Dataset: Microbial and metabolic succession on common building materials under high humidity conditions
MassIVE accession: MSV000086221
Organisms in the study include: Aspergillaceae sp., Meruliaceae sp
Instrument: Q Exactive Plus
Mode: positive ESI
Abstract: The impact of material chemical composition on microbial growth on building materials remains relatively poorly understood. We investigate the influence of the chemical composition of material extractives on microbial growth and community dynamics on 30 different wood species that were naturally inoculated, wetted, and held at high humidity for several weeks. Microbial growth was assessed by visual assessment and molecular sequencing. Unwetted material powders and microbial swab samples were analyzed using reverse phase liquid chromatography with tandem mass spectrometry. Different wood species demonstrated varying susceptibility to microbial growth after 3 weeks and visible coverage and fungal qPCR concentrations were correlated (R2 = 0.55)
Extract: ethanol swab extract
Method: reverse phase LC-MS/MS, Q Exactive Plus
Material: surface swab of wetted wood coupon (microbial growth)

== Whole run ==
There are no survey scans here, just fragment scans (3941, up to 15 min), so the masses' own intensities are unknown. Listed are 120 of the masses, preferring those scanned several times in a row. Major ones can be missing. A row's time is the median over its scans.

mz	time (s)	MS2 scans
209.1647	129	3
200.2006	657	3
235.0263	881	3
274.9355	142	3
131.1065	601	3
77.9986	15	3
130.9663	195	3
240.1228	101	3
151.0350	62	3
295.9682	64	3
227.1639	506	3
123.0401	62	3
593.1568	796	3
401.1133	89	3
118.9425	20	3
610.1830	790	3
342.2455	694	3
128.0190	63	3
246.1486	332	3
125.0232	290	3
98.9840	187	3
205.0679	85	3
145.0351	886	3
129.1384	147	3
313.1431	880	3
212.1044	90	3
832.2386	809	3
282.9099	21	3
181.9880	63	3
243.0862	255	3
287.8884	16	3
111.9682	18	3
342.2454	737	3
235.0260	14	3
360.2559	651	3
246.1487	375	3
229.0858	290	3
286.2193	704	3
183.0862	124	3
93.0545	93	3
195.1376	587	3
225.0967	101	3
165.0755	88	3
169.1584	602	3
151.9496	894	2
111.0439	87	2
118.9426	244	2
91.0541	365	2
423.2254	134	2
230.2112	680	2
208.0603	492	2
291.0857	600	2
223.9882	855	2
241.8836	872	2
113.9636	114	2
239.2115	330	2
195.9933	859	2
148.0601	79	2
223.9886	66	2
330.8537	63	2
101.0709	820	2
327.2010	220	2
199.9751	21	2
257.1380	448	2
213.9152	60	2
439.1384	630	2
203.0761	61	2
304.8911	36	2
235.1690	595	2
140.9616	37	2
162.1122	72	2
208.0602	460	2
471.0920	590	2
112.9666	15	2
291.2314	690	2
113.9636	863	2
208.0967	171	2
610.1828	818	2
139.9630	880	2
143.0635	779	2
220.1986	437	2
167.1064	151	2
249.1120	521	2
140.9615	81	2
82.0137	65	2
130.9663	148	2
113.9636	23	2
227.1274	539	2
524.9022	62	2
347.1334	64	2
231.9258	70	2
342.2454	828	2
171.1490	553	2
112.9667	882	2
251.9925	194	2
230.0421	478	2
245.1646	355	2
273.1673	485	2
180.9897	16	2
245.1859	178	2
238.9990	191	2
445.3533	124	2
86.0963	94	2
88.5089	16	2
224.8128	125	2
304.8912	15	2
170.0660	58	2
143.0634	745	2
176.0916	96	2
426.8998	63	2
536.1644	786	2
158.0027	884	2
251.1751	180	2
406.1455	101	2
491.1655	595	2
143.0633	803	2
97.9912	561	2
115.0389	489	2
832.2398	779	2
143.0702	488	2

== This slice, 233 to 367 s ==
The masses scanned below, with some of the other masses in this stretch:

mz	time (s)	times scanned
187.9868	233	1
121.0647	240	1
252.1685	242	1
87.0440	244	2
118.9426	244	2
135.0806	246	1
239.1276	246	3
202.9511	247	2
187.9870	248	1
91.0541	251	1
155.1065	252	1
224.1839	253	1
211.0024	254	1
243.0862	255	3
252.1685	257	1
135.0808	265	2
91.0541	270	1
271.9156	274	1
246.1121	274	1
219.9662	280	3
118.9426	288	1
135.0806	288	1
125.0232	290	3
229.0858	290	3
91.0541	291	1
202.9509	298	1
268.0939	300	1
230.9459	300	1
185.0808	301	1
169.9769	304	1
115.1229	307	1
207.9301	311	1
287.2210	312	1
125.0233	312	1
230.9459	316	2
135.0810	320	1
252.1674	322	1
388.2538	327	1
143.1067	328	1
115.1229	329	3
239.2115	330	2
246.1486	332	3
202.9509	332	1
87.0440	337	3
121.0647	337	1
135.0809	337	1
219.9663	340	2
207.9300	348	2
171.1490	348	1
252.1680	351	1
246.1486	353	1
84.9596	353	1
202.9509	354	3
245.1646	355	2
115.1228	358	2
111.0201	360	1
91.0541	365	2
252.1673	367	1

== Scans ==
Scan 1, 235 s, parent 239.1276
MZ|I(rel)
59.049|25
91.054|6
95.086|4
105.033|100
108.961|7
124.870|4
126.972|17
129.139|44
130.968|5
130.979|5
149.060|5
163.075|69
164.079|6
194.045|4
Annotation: Ion formula probably C13H19O4+. The call may need more than this one scan.
Possible structures for C13H18O4 [M+H]+ (probability): 2-[2-(2-methoxyethoxy)ethoxy]-1-phenylethanone, COCCOCCOCC(=O)c1ccccc1 9%; 1-(2-hydroxypropoxy)propan-2-yl benzoate, CC(O)COCC(C)OC(=O)c1ccccc1 6%; not listed 85%
Annotated peaks: 59.049: C3H7O+ (loss of C10H12O3); 91.054: C7H7+ (loss of C6H12O4); 95.086: C7H11+ (loss of C6H8O4); 105.033: C7H5O+ (loss of C6H14O3); 149.060: C9H9O2+ (loss of C4H10O2); 163.075: C10H11O2+ (loss of C3H8O2)

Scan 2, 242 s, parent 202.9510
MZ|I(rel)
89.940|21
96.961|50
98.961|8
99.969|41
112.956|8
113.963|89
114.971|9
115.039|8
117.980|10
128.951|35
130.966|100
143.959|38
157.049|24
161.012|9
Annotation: Reads as inorganic or metal-containing ion.

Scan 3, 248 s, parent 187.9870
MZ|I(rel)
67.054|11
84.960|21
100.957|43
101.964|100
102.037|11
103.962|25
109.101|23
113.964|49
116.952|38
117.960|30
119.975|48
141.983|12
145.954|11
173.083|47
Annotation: Reads as inorganic or metal-containing ion.

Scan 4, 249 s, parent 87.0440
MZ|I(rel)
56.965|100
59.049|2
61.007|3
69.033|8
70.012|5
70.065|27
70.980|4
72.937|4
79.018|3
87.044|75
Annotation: Fragments with one fitting formula: 69.033 C4H5O+. No formula scored well. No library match.

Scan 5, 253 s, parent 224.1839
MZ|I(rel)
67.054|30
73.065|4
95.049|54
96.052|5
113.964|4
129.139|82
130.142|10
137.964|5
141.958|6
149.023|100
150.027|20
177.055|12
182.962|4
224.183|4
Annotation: Fragments with one fitting formula: 129.139 C7H17N2+. No formula scored well. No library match.

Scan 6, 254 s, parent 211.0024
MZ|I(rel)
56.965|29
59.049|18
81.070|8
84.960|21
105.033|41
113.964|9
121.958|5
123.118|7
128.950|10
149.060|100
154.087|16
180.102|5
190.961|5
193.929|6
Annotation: Fragments with one fitting formula: 59.049 C3H7O+. No formula scored well. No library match.

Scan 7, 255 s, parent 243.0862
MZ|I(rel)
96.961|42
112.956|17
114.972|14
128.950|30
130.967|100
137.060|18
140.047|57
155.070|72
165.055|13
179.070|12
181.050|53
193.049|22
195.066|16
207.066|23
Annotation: Reads as iron adduct ion (FeC11H23S+).

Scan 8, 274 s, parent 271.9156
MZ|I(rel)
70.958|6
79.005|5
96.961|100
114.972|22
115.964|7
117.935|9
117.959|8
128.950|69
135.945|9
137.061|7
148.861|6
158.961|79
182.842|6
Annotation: Reads as inorganic or metal-containing ion.

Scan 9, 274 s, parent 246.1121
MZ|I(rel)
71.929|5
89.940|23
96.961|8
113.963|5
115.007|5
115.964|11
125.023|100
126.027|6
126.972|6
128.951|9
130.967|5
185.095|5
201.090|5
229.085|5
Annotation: Ion formula probably C14H16NO3+. Another ion of the same compound would help confirm this.
Annotated peaks: 125.023: C6H5O3+ (loss of C8H11N); 185.095: C13H13O+ (loss of CH3NO2); 229.085: C14H13O3+ (loss of NH3)

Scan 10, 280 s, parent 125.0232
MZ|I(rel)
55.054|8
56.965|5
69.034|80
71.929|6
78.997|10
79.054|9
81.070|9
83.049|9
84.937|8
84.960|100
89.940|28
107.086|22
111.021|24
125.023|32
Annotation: Composition C6H5O3+; not identified further. A better scan would help confirm this. Much of the strong signal is not assigned to this ion.

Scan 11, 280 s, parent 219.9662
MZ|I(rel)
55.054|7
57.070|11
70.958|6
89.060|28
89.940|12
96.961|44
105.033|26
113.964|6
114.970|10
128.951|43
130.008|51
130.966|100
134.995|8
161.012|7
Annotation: Reads as iron adduct ion (FeC5H8O6+).

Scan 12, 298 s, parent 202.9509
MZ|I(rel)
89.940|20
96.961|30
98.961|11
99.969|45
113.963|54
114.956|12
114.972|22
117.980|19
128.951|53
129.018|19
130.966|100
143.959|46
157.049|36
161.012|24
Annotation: Reads as inorganic or metal-containing ion.

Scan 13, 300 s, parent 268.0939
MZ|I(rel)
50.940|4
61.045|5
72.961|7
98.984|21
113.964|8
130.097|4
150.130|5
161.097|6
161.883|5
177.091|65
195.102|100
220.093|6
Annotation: Candidate ion formulas, none certain: C9H19NO6P+ 0.19. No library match.

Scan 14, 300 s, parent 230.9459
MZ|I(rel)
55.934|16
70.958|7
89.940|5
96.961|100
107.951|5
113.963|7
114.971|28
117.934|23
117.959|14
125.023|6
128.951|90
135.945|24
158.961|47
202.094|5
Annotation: Reads as inorganic or metal-containing ion.

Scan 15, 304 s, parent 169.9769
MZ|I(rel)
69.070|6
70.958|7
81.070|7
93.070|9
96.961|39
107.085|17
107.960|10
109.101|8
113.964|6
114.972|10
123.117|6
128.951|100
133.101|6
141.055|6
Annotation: Reads as iron adduct ion (FeC4H6N2O2+).

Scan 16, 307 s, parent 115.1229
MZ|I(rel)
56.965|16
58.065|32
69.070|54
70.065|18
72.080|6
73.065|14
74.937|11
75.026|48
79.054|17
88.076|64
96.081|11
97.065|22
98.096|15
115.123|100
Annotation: Composition C6H15N2+; not identified further.

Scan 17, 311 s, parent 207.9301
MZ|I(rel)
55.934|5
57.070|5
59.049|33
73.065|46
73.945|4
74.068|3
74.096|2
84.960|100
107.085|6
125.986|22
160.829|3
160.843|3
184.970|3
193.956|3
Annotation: No formula scored well. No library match.

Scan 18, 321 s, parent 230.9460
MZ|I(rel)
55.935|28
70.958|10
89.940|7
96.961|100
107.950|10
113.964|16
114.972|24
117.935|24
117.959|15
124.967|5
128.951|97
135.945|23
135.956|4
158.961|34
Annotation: Reads as inorganic or metal-containing ion.

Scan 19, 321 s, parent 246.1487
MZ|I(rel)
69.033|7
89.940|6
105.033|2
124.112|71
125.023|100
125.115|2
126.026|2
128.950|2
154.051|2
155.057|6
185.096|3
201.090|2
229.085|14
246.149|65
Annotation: Ion C15H20NO2+, likely [M+H]+ of C15H19NO2; structure open.

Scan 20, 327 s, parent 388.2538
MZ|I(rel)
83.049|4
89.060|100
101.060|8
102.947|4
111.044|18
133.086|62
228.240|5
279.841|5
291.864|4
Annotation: Likely Octaethylene glycol, OCCOCCOCCOCCOCCOCCOCCOCCO or a close isomer (C16H34O9, [M+NH4]+). Class: Organooxygen compounds.
Possible structures for C16H34O9 [M+NH4]+ (probability): Octaethylene glycol, OCCOCCOCCOCCOCCOCCOCCOCCO 38%; not listed 62%
Annotated peaks: 89.060: C4H9O2+; 101.060: C5H9O2+; 111.044: C6H7O2+; 133.086: C6H13O3+

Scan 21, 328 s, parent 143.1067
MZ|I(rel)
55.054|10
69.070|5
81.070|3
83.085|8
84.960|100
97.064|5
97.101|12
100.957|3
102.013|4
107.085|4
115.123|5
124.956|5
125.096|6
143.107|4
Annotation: Ion C8H15O2+, likely [M+H]+ of C8H14O2; structure open. Much of the strong signal is not assigned to this ion.

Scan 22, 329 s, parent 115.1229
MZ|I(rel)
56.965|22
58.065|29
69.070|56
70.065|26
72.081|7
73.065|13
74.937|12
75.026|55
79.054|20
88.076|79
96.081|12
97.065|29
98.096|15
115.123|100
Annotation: Composition C6H15N2+; not identified further.

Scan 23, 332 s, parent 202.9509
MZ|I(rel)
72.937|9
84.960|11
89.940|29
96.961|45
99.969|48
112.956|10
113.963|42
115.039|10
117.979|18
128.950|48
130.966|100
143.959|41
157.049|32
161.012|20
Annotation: Reads as inorganic or metal-containing ion.

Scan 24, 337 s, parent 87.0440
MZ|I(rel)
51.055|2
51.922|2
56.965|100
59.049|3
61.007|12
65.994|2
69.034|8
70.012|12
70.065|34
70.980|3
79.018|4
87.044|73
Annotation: Fragments with one fitting formula: 69.034 C4H5O+. No formula scored well. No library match.

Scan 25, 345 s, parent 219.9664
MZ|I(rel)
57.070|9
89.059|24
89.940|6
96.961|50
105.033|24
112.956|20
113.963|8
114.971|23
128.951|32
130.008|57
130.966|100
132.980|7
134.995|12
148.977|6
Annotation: Reads as iron adduct ion (FeC5H8O6+).

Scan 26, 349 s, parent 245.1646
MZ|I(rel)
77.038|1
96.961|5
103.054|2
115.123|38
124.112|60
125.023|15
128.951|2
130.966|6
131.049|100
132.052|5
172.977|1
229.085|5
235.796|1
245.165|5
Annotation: Ion C15H21N2O+, likely [M+H]+ of C15H20N2O; structure open. Class: Cinnamic acids and derivatives.
Possible structures for C15H20N2O [M+H]+ (probability): 1-(4-ethylpiperazin-1-yl)-3-phenylprop-2-en-1-one, CCN1CCN(C(=O)C=Cc2ccccc2)CC1 8%; 1-(2,6-dimethylpiperazin-1-yl)-3-phenylprop-2-en-1-one, CC1CNCC(C)N1C(=O)C=Cc1ccccc1 3%; not listed 89%
Annotated peaks: 115.123: C6H15N2+ (loss of C9H6O); 124.112: C8H14N+ (loss of C7H7NO); 131.049: C9H7O+ (loss of C6H14N2); 245.165: precursor

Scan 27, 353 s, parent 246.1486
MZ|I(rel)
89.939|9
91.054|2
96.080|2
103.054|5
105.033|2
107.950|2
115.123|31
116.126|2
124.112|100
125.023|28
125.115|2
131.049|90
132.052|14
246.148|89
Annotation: Ion C15H20NO2+, likely [M+H]+ of C15H19NO2; structure open.
Possible structures for C15H19NO2 [M+H]+ (probability): 3beta-Benzoyloxytropane, CN1C2CCC1CC(OC(=O)c1ccccc1)C2 41%; [(1R,5R)-8-methyl-8-azabicyclo[3.2.1]octan-1-yl] benzoate, CN1C2CCCC1(OC(=O)c1ccccc1)CC2 3%; not listed 56%
Annotated peaks: 103.054: C8H7+ (loss of C7H13NO2); 124.112: C8H14N+ (loss of C7H6O2); 131.049: C9H7O+ (loss of C6H13NO); 246.148: precursor

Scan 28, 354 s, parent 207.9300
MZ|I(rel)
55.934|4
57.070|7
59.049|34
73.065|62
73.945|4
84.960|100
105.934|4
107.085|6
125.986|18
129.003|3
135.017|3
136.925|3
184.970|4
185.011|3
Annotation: No formula scored well. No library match.

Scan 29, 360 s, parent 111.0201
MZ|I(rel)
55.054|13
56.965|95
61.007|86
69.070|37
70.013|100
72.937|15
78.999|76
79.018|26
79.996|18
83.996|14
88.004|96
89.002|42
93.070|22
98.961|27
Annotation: No formula scored well. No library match.

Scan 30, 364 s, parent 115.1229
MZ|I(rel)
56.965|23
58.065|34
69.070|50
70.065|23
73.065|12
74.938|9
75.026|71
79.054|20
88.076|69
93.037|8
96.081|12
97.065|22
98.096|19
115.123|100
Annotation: Composition C6H15N2+; not identified further.

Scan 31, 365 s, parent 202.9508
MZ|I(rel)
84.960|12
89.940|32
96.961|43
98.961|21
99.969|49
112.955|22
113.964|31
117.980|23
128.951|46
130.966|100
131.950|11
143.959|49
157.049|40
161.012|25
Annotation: Reads as inorganic or metal-containing ion.

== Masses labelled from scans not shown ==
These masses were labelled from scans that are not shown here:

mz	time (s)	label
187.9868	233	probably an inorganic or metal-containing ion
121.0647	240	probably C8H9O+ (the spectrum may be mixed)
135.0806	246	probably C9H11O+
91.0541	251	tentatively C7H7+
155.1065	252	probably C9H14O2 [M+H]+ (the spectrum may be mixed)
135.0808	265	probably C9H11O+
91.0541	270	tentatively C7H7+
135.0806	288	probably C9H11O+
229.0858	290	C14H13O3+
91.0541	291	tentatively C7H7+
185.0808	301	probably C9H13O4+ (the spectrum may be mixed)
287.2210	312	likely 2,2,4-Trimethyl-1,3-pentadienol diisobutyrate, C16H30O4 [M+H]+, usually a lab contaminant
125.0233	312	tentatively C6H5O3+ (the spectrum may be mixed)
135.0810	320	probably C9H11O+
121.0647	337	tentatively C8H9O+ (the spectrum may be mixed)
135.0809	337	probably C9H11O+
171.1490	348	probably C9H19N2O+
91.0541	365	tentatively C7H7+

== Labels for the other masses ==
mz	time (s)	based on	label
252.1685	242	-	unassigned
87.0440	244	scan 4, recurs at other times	unassigned (perhaps background, or a peak's tail)
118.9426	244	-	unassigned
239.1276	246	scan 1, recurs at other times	tentatively C13H19O4+ (perhaps background, or a peak's tail)
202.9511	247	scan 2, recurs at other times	probably an inorganic or metal-containing ion (perhaps background, or a peak's tail)
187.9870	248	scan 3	probably an inorganic or metal-containing ion
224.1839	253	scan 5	unassigned
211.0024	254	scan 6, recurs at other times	unassigned (perhaps background, or a peak's tail)
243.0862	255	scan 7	probably an iron adduct ion
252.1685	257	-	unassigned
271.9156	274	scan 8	probably an inorganic or metal-containing ion
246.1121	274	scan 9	tentatively C14H16NO3+
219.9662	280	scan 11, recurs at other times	probably an iron adduct ion (perhaps background, or a peak's tail)
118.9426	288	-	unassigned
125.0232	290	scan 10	probably C6H5O3+ (the spectrum may be mixed)
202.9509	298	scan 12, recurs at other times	probably an inorganic or metal-containing ion (perhaps background, or a peak's tail)
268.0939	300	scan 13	unassigned
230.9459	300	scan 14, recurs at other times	probably an inorganic or metal-containing ion (perhaps background, or a peak's tail)
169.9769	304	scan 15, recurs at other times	probably an iron adduct ion (perhaps background, or a peak's tail)
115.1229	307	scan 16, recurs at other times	probably C6H15N2+ (perhaps background, or a peak's tail)
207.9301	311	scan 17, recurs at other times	unassigned (perhaps background, or a peak's tail)
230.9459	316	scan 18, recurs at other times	probably an inorganic or metal-containing ion (perhaps background, or a peak's tail)
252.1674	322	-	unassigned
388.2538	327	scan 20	likely Octaethylene glycol or an isomer, C16H34O9 [M+NH4]+, usually a lab contaminant
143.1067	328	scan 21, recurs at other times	probably C8H14O2 [M+H]+ (the spectrum may be mixed) (perhaps background, or a peak's tail)
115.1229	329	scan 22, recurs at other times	probably C6H15N2+ (perhaps background, or a peak's tail)
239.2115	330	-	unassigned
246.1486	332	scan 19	probably C15H19NO2 [M+H]+
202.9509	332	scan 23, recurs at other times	probably an inorganic or metal-containing ion (perhaps background, or a peak's tail)
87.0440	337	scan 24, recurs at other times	unassigned (perhaps background, or a peak's tail)
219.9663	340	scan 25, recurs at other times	probably an iron adduct ion (perhaps background, or a peak's tail)
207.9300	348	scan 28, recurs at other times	unassigned (perhaps background, or a peak's tail)
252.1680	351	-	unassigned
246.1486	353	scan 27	probably C15H19NO2 [M+H]+
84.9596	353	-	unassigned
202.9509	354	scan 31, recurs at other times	probably an inorganic or metal-containing ion (perhaps background, or a peak's tail)
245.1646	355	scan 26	probably C15H20N2O [M+H]+
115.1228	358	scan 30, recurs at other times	probably C6H15N2+ (perhaps background, or a peak's tail)
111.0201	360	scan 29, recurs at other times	unassigned (perhaps background, or a peak's tail)
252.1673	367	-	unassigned